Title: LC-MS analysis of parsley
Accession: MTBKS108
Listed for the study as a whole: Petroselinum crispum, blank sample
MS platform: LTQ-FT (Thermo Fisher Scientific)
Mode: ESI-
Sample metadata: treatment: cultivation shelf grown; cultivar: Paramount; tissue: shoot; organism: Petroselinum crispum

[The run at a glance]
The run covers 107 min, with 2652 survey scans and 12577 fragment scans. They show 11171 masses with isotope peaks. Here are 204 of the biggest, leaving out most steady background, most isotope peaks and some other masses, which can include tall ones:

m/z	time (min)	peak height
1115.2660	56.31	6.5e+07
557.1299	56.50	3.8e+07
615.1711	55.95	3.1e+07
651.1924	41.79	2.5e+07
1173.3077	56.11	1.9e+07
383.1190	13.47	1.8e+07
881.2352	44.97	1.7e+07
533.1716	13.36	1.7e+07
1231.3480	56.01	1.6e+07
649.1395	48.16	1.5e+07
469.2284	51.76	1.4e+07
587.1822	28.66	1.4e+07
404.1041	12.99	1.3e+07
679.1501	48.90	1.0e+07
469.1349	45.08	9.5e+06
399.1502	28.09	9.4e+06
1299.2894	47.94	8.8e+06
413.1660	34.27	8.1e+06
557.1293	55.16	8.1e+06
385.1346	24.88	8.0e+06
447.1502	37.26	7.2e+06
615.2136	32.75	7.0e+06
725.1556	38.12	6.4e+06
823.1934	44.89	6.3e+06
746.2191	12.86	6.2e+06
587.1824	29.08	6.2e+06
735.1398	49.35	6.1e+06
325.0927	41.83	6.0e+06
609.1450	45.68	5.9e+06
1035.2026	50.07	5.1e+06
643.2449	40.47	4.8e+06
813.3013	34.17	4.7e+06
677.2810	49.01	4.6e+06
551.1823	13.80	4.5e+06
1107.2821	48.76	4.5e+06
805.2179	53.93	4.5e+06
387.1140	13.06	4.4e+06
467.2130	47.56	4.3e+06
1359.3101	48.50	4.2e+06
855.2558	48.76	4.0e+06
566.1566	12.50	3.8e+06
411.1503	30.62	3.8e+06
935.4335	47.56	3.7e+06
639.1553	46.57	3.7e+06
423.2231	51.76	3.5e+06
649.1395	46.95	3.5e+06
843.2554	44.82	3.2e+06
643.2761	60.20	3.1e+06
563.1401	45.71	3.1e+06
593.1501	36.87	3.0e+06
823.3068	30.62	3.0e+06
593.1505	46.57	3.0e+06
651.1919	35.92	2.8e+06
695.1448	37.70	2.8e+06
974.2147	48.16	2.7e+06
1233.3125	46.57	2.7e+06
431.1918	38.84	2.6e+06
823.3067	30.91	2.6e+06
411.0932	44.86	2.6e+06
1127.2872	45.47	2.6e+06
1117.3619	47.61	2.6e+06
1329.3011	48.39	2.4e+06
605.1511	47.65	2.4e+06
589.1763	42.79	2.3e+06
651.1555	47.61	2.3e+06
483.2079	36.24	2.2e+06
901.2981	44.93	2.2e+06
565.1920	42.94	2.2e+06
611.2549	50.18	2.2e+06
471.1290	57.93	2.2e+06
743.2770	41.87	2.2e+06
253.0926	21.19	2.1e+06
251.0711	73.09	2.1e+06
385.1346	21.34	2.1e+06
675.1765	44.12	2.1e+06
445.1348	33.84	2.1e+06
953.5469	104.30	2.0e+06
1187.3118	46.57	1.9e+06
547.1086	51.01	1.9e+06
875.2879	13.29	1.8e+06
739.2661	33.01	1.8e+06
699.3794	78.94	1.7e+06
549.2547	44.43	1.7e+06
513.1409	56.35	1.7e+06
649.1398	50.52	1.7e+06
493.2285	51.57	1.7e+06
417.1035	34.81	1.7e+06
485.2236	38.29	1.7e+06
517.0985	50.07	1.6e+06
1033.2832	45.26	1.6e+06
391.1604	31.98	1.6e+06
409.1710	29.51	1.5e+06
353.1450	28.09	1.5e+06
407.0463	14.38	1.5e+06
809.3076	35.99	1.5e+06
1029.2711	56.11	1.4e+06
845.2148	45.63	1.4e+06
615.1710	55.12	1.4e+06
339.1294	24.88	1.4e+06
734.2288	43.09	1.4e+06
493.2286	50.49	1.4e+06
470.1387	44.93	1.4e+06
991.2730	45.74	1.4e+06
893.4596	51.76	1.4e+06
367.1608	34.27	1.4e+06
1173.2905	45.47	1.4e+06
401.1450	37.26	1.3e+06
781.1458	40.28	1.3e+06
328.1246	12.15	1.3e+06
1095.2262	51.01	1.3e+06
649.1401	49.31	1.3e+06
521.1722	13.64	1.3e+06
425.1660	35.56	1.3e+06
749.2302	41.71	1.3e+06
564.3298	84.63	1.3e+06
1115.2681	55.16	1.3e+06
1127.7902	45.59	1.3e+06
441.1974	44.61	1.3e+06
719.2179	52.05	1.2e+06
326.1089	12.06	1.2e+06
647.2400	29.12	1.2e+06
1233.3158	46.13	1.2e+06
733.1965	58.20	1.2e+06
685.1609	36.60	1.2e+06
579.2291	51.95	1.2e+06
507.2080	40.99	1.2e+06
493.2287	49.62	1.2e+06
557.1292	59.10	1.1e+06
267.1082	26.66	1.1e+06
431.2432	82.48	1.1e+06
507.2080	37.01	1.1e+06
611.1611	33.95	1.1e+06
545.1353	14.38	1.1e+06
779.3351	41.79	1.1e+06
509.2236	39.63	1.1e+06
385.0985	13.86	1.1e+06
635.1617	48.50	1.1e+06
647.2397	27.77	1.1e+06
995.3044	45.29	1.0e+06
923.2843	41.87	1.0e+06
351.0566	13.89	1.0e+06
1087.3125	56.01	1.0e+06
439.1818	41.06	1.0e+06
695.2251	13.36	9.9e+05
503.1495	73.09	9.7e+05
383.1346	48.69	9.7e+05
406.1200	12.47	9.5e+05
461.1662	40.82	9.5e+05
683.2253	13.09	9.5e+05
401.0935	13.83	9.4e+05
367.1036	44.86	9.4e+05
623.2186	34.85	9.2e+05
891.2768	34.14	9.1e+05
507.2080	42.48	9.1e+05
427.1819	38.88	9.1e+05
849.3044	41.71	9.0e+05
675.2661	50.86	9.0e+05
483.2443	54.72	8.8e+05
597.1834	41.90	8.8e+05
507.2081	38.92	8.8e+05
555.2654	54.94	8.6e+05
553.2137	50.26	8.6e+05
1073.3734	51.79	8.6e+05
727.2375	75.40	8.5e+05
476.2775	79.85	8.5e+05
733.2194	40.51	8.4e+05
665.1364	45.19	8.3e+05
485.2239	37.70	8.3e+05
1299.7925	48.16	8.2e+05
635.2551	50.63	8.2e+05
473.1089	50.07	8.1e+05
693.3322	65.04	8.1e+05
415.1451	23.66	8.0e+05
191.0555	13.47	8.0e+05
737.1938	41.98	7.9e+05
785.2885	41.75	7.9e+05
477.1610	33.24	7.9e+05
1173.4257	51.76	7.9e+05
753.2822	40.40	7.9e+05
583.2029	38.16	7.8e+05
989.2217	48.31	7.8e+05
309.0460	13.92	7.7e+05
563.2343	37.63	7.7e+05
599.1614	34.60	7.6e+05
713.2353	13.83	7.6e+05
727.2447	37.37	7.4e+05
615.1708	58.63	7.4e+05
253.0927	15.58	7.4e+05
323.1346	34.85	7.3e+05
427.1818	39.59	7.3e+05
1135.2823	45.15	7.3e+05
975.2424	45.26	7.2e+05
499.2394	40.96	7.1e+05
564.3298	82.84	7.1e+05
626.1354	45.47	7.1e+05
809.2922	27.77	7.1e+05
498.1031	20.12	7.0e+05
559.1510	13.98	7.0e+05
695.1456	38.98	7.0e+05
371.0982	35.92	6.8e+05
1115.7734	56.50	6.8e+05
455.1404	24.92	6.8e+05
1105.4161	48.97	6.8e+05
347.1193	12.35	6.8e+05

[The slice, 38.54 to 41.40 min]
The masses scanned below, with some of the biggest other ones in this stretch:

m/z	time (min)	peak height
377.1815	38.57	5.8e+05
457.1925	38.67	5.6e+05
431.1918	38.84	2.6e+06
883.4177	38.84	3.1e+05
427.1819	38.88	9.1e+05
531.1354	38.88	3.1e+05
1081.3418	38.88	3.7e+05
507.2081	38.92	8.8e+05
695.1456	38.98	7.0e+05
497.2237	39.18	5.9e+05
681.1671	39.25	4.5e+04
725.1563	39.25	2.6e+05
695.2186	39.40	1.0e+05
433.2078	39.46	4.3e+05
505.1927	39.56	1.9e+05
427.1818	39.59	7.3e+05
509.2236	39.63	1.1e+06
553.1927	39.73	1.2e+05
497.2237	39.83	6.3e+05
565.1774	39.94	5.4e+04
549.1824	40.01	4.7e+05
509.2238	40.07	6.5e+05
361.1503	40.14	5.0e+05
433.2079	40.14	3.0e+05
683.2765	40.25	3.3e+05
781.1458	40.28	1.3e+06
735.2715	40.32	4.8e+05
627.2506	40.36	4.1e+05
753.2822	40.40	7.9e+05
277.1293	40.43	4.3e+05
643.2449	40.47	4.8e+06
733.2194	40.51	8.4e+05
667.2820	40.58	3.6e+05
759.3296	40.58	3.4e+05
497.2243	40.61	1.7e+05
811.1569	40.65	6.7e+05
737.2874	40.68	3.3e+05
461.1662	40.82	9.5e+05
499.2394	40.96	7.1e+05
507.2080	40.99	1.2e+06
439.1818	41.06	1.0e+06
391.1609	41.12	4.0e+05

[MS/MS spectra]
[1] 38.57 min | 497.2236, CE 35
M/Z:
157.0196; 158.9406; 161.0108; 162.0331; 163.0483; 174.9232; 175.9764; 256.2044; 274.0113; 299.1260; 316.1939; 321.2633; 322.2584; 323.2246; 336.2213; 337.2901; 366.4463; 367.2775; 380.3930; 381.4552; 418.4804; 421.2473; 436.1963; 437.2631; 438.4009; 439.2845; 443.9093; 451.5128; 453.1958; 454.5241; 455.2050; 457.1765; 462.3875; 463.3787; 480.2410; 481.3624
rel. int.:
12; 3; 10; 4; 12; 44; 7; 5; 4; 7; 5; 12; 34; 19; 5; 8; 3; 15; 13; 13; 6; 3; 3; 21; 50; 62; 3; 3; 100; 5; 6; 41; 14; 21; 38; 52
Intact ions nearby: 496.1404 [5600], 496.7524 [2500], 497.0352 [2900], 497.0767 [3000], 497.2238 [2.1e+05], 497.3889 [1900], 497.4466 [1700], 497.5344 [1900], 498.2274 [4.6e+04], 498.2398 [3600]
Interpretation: Ion formula probably C21H37O13-. Much of the strong signal is not assigned to this ion.

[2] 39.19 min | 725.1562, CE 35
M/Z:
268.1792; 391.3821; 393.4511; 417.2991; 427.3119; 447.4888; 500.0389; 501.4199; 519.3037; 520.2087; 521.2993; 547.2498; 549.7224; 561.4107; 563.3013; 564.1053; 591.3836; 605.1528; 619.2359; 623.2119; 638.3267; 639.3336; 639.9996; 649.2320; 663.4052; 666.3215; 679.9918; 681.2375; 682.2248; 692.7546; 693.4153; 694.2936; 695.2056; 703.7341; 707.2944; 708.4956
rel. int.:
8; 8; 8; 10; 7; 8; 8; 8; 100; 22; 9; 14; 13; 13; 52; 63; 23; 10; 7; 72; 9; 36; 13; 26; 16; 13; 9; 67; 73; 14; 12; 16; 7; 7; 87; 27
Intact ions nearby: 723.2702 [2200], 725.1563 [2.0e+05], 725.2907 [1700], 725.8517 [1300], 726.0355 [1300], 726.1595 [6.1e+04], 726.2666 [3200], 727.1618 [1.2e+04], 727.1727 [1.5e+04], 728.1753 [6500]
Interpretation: Ion formula probably C31H33O20-. Much of the strong signal is not assigned to this ion.

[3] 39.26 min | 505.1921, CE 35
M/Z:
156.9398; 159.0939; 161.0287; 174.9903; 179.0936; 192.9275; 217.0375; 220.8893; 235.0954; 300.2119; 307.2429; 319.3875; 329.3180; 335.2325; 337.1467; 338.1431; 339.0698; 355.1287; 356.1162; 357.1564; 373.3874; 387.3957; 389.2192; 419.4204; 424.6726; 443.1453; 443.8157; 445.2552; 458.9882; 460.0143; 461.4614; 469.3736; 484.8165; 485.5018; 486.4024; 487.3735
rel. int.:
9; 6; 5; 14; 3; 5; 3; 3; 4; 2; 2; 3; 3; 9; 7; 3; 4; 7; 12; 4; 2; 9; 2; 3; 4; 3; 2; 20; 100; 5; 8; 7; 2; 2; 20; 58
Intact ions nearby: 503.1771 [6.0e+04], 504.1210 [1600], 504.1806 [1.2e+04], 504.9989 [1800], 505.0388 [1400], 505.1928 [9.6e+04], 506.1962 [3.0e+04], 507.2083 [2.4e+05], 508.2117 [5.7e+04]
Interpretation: Ion formula probably C22H33O13-. This scan alone may not settle the call. Much of the strong signal is not assigned to this ion.

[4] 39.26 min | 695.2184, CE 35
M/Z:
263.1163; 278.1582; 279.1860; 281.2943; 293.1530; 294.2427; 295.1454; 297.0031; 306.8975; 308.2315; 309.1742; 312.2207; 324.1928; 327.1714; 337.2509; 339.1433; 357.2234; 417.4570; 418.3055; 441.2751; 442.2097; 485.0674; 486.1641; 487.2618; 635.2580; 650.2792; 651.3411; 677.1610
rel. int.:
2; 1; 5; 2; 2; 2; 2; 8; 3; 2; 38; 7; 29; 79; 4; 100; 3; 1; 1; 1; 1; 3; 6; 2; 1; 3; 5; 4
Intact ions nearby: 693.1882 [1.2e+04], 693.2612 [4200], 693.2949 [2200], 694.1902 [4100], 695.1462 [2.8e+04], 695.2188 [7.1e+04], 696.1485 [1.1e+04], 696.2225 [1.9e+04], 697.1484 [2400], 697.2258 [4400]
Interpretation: Formula candidates: C26H40N4O16P- 0.14. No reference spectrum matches.

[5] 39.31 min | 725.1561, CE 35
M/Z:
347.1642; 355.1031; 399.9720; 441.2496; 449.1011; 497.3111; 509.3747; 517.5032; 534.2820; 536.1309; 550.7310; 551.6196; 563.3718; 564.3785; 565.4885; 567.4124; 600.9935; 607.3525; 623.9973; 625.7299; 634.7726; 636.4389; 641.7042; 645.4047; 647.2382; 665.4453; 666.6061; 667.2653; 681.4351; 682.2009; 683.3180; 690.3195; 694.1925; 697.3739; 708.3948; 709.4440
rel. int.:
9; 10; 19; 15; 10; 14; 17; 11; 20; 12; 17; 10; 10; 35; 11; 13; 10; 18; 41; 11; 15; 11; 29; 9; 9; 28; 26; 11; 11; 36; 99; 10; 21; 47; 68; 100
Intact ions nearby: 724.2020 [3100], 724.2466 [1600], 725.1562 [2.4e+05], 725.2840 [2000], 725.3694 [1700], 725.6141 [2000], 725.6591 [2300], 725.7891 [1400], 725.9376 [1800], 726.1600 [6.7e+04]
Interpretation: Ion formula probably C31H33O20-. This scan alone may not settle the call. Much of the strong signal is not assigned to this ion.

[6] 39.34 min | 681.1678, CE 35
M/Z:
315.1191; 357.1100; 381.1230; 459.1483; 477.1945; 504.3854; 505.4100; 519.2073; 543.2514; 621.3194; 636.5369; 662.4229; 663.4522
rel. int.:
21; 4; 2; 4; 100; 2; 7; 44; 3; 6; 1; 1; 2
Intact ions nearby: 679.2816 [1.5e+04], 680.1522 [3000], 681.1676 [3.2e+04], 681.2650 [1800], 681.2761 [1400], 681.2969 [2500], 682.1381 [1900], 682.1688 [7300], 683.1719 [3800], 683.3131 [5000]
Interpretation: Ion formula probably C30H33O18-. This scan alone may not settle the call.

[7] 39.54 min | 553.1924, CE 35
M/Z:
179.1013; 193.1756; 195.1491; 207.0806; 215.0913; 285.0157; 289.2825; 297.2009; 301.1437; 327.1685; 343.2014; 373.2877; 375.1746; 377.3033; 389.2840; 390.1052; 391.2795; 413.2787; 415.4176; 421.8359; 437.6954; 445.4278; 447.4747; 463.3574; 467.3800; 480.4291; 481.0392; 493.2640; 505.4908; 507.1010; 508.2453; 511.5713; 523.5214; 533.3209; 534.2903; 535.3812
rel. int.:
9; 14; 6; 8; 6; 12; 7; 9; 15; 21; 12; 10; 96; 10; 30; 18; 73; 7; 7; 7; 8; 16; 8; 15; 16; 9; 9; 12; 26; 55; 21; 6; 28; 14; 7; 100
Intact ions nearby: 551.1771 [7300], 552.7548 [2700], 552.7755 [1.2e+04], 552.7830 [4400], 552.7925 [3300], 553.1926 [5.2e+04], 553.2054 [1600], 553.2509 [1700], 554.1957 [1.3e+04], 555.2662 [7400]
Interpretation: Ion formula probably C26H33O13-. Much of the strong signal is not assigned to this ion.

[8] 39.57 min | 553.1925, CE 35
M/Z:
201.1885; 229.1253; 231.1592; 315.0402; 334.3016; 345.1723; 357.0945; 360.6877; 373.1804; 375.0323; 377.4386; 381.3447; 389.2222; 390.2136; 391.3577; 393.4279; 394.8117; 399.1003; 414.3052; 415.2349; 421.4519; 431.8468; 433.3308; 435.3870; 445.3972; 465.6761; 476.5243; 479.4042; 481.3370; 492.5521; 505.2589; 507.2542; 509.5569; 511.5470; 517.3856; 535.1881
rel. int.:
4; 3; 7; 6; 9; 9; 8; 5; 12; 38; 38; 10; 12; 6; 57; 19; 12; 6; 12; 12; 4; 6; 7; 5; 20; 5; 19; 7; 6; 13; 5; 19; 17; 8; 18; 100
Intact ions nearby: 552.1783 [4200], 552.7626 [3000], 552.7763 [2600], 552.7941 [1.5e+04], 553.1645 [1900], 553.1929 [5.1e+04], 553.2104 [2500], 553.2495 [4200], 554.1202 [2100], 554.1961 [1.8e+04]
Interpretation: Ion formula probably C26H33O13-. Much of the strong signal is not assigned to this ion.

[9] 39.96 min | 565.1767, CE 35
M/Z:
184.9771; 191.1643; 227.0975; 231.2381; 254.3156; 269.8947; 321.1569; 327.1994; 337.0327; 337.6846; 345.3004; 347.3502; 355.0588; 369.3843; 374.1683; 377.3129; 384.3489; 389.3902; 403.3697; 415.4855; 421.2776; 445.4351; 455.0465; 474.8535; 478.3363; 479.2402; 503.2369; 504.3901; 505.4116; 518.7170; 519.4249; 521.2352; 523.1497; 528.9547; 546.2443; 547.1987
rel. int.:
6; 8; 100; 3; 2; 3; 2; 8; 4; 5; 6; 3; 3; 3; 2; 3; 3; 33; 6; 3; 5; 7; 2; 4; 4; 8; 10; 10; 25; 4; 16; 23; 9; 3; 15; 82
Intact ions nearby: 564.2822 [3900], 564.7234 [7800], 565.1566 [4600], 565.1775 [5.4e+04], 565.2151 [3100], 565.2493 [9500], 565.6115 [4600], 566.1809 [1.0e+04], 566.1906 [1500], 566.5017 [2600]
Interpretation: Ion formula probably C23H33O16-. Much of the strong signal is not assigned to this ion.

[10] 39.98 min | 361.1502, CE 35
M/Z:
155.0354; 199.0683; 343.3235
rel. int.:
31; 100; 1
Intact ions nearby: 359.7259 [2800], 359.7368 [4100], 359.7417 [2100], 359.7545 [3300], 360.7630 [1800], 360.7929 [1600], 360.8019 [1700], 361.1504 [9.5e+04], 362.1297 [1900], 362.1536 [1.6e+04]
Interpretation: Ion formula probably C16H25O9-. Much of the strong signal is not assigned to this ion.

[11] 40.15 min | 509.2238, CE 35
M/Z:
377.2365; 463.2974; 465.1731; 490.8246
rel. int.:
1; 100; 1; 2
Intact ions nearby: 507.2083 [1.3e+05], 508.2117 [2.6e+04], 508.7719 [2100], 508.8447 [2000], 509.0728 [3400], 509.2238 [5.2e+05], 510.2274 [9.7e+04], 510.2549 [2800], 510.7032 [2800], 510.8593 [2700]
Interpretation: Ion formula probably C22H37O13-. Another ion of the same compound would help confirm this. Much of the strong signal is not assigned to this ion.

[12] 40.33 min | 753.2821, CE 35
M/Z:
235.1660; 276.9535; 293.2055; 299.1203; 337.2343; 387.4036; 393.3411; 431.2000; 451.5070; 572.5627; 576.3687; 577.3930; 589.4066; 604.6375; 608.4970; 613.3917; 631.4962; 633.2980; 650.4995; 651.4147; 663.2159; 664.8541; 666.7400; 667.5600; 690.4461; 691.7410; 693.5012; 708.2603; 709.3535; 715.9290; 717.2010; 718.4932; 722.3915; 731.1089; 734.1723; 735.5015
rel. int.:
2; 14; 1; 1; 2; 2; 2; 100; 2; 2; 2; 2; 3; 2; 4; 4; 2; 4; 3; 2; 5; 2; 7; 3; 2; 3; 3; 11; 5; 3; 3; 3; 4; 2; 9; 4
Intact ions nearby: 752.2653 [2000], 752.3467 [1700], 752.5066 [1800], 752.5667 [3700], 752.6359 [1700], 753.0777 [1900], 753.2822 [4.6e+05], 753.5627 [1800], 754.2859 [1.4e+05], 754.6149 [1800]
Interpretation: Neutral losses: CH3NO to 708.2603. Formula candidates: C45H41N2O9- 0.17. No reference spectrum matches.

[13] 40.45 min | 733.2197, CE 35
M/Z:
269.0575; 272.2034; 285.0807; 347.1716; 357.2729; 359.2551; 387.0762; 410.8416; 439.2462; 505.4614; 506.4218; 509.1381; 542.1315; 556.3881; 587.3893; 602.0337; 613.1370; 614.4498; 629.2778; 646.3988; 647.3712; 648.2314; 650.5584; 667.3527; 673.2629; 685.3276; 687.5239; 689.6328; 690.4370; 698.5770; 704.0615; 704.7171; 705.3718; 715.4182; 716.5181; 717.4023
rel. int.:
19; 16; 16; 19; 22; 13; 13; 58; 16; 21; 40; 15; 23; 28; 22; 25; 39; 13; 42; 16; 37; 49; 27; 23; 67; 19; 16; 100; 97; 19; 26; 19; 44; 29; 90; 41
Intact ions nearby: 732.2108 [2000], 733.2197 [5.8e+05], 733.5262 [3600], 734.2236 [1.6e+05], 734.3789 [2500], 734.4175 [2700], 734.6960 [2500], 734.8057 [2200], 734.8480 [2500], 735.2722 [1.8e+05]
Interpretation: Ion formula probably C31H41O20-. Much of the strong signal is not assigned to this ion.

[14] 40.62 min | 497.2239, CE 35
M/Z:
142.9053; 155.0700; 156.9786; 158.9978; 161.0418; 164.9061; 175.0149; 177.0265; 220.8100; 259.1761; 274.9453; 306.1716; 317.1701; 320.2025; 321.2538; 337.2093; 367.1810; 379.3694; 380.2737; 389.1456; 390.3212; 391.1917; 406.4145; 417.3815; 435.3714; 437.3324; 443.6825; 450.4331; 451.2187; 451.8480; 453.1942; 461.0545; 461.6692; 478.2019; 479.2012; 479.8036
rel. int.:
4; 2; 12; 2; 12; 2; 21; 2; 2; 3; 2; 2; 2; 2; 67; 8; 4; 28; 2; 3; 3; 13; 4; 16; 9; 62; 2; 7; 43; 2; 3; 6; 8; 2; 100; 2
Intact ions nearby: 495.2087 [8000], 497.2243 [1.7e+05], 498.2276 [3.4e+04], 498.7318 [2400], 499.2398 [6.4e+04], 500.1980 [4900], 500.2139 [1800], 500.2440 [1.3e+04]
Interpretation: Ion formula probably C21H37O13-. Much of the strong signal is not assigned to this ion.

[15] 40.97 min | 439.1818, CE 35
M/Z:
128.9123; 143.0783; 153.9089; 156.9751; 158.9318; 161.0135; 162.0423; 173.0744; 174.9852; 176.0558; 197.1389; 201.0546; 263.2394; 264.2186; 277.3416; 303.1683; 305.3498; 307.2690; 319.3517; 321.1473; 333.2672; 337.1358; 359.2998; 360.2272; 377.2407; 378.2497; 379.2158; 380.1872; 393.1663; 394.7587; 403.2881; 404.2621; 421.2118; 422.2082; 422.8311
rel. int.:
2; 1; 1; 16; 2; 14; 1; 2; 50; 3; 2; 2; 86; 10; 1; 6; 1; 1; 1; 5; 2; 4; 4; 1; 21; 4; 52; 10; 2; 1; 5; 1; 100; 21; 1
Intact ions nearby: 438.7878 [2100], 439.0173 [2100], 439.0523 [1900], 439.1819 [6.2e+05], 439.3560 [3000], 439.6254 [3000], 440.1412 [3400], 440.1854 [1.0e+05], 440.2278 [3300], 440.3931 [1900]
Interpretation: Ion formula probably C18H31O12-. This scan alone may not settle the call. Much of the strong signal is not assigned to this ion.

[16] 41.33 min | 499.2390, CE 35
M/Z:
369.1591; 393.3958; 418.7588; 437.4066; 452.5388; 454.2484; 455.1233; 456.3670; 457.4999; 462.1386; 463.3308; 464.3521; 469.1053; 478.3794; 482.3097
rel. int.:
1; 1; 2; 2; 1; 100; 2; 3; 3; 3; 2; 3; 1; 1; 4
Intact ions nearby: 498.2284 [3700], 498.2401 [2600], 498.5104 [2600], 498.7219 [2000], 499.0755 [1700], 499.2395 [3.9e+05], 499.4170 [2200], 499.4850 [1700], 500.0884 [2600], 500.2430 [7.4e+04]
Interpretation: Formula candidates: C25H41O6P2- 0.08. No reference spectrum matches.

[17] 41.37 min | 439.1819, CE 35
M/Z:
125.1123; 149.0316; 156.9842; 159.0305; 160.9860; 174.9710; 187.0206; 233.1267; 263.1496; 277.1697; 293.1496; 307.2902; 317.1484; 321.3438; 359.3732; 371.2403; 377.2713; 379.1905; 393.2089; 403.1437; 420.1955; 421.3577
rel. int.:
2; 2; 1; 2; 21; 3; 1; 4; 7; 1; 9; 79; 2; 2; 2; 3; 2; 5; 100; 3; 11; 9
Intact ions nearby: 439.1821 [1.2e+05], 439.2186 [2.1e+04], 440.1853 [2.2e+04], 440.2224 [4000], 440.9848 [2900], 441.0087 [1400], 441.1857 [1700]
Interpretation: Ion formula probably C18H31O12-. This scan alone may not settle the call. Much of the strong signal is not assigned to this ion.

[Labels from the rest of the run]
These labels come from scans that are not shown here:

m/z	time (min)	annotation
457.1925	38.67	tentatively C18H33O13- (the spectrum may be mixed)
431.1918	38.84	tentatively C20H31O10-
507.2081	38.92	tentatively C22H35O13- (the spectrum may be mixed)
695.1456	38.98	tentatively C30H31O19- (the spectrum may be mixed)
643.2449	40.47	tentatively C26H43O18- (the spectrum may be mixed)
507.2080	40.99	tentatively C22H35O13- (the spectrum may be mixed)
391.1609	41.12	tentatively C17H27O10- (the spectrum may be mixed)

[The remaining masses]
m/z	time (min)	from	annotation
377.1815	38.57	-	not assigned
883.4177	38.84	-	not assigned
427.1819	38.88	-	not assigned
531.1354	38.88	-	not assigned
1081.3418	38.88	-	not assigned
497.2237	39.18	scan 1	tentatively C21H37O13- (the spectrum may be mixed)
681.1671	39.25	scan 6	tentatively C30H33O18-
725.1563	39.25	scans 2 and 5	tentatively C31H33O20- (the spectrum may be mixed)
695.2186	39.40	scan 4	not assigned
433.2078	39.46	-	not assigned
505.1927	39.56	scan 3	tentatively C22H33O13- (the spectrum may be mixed)
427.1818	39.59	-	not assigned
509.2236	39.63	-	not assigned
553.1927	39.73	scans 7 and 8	tentatively C26H33O13- (the spectrum may be mixed)
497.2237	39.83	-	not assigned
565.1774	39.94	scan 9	tentatively C23H33O16- (the spectrum may be mixed)
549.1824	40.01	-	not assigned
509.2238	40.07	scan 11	tentatively C22H37O13- (the spectrum may be mixed)
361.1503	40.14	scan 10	tentatively C16H25O9- (the spectrum may be mixed)
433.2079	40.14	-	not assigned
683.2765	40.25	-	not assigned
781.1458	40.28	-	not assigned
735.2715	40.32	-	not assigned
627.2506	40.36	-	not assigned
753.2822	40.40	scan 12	not assigned
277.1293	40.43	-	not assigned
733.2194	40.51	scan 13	tentatively C31H41O20- (the spectrum may be mixed)
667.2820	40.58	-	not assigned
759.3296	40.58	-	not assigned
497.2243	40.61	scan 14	tentatively C21H37O13- (the spectrum may be mixed)
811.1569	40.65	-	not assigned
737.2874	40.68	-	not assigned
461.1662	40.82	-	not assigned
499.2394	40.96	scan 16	not assigned
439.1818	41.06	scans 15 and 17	tentatively C18H31O12- (the spectrum may be mixed)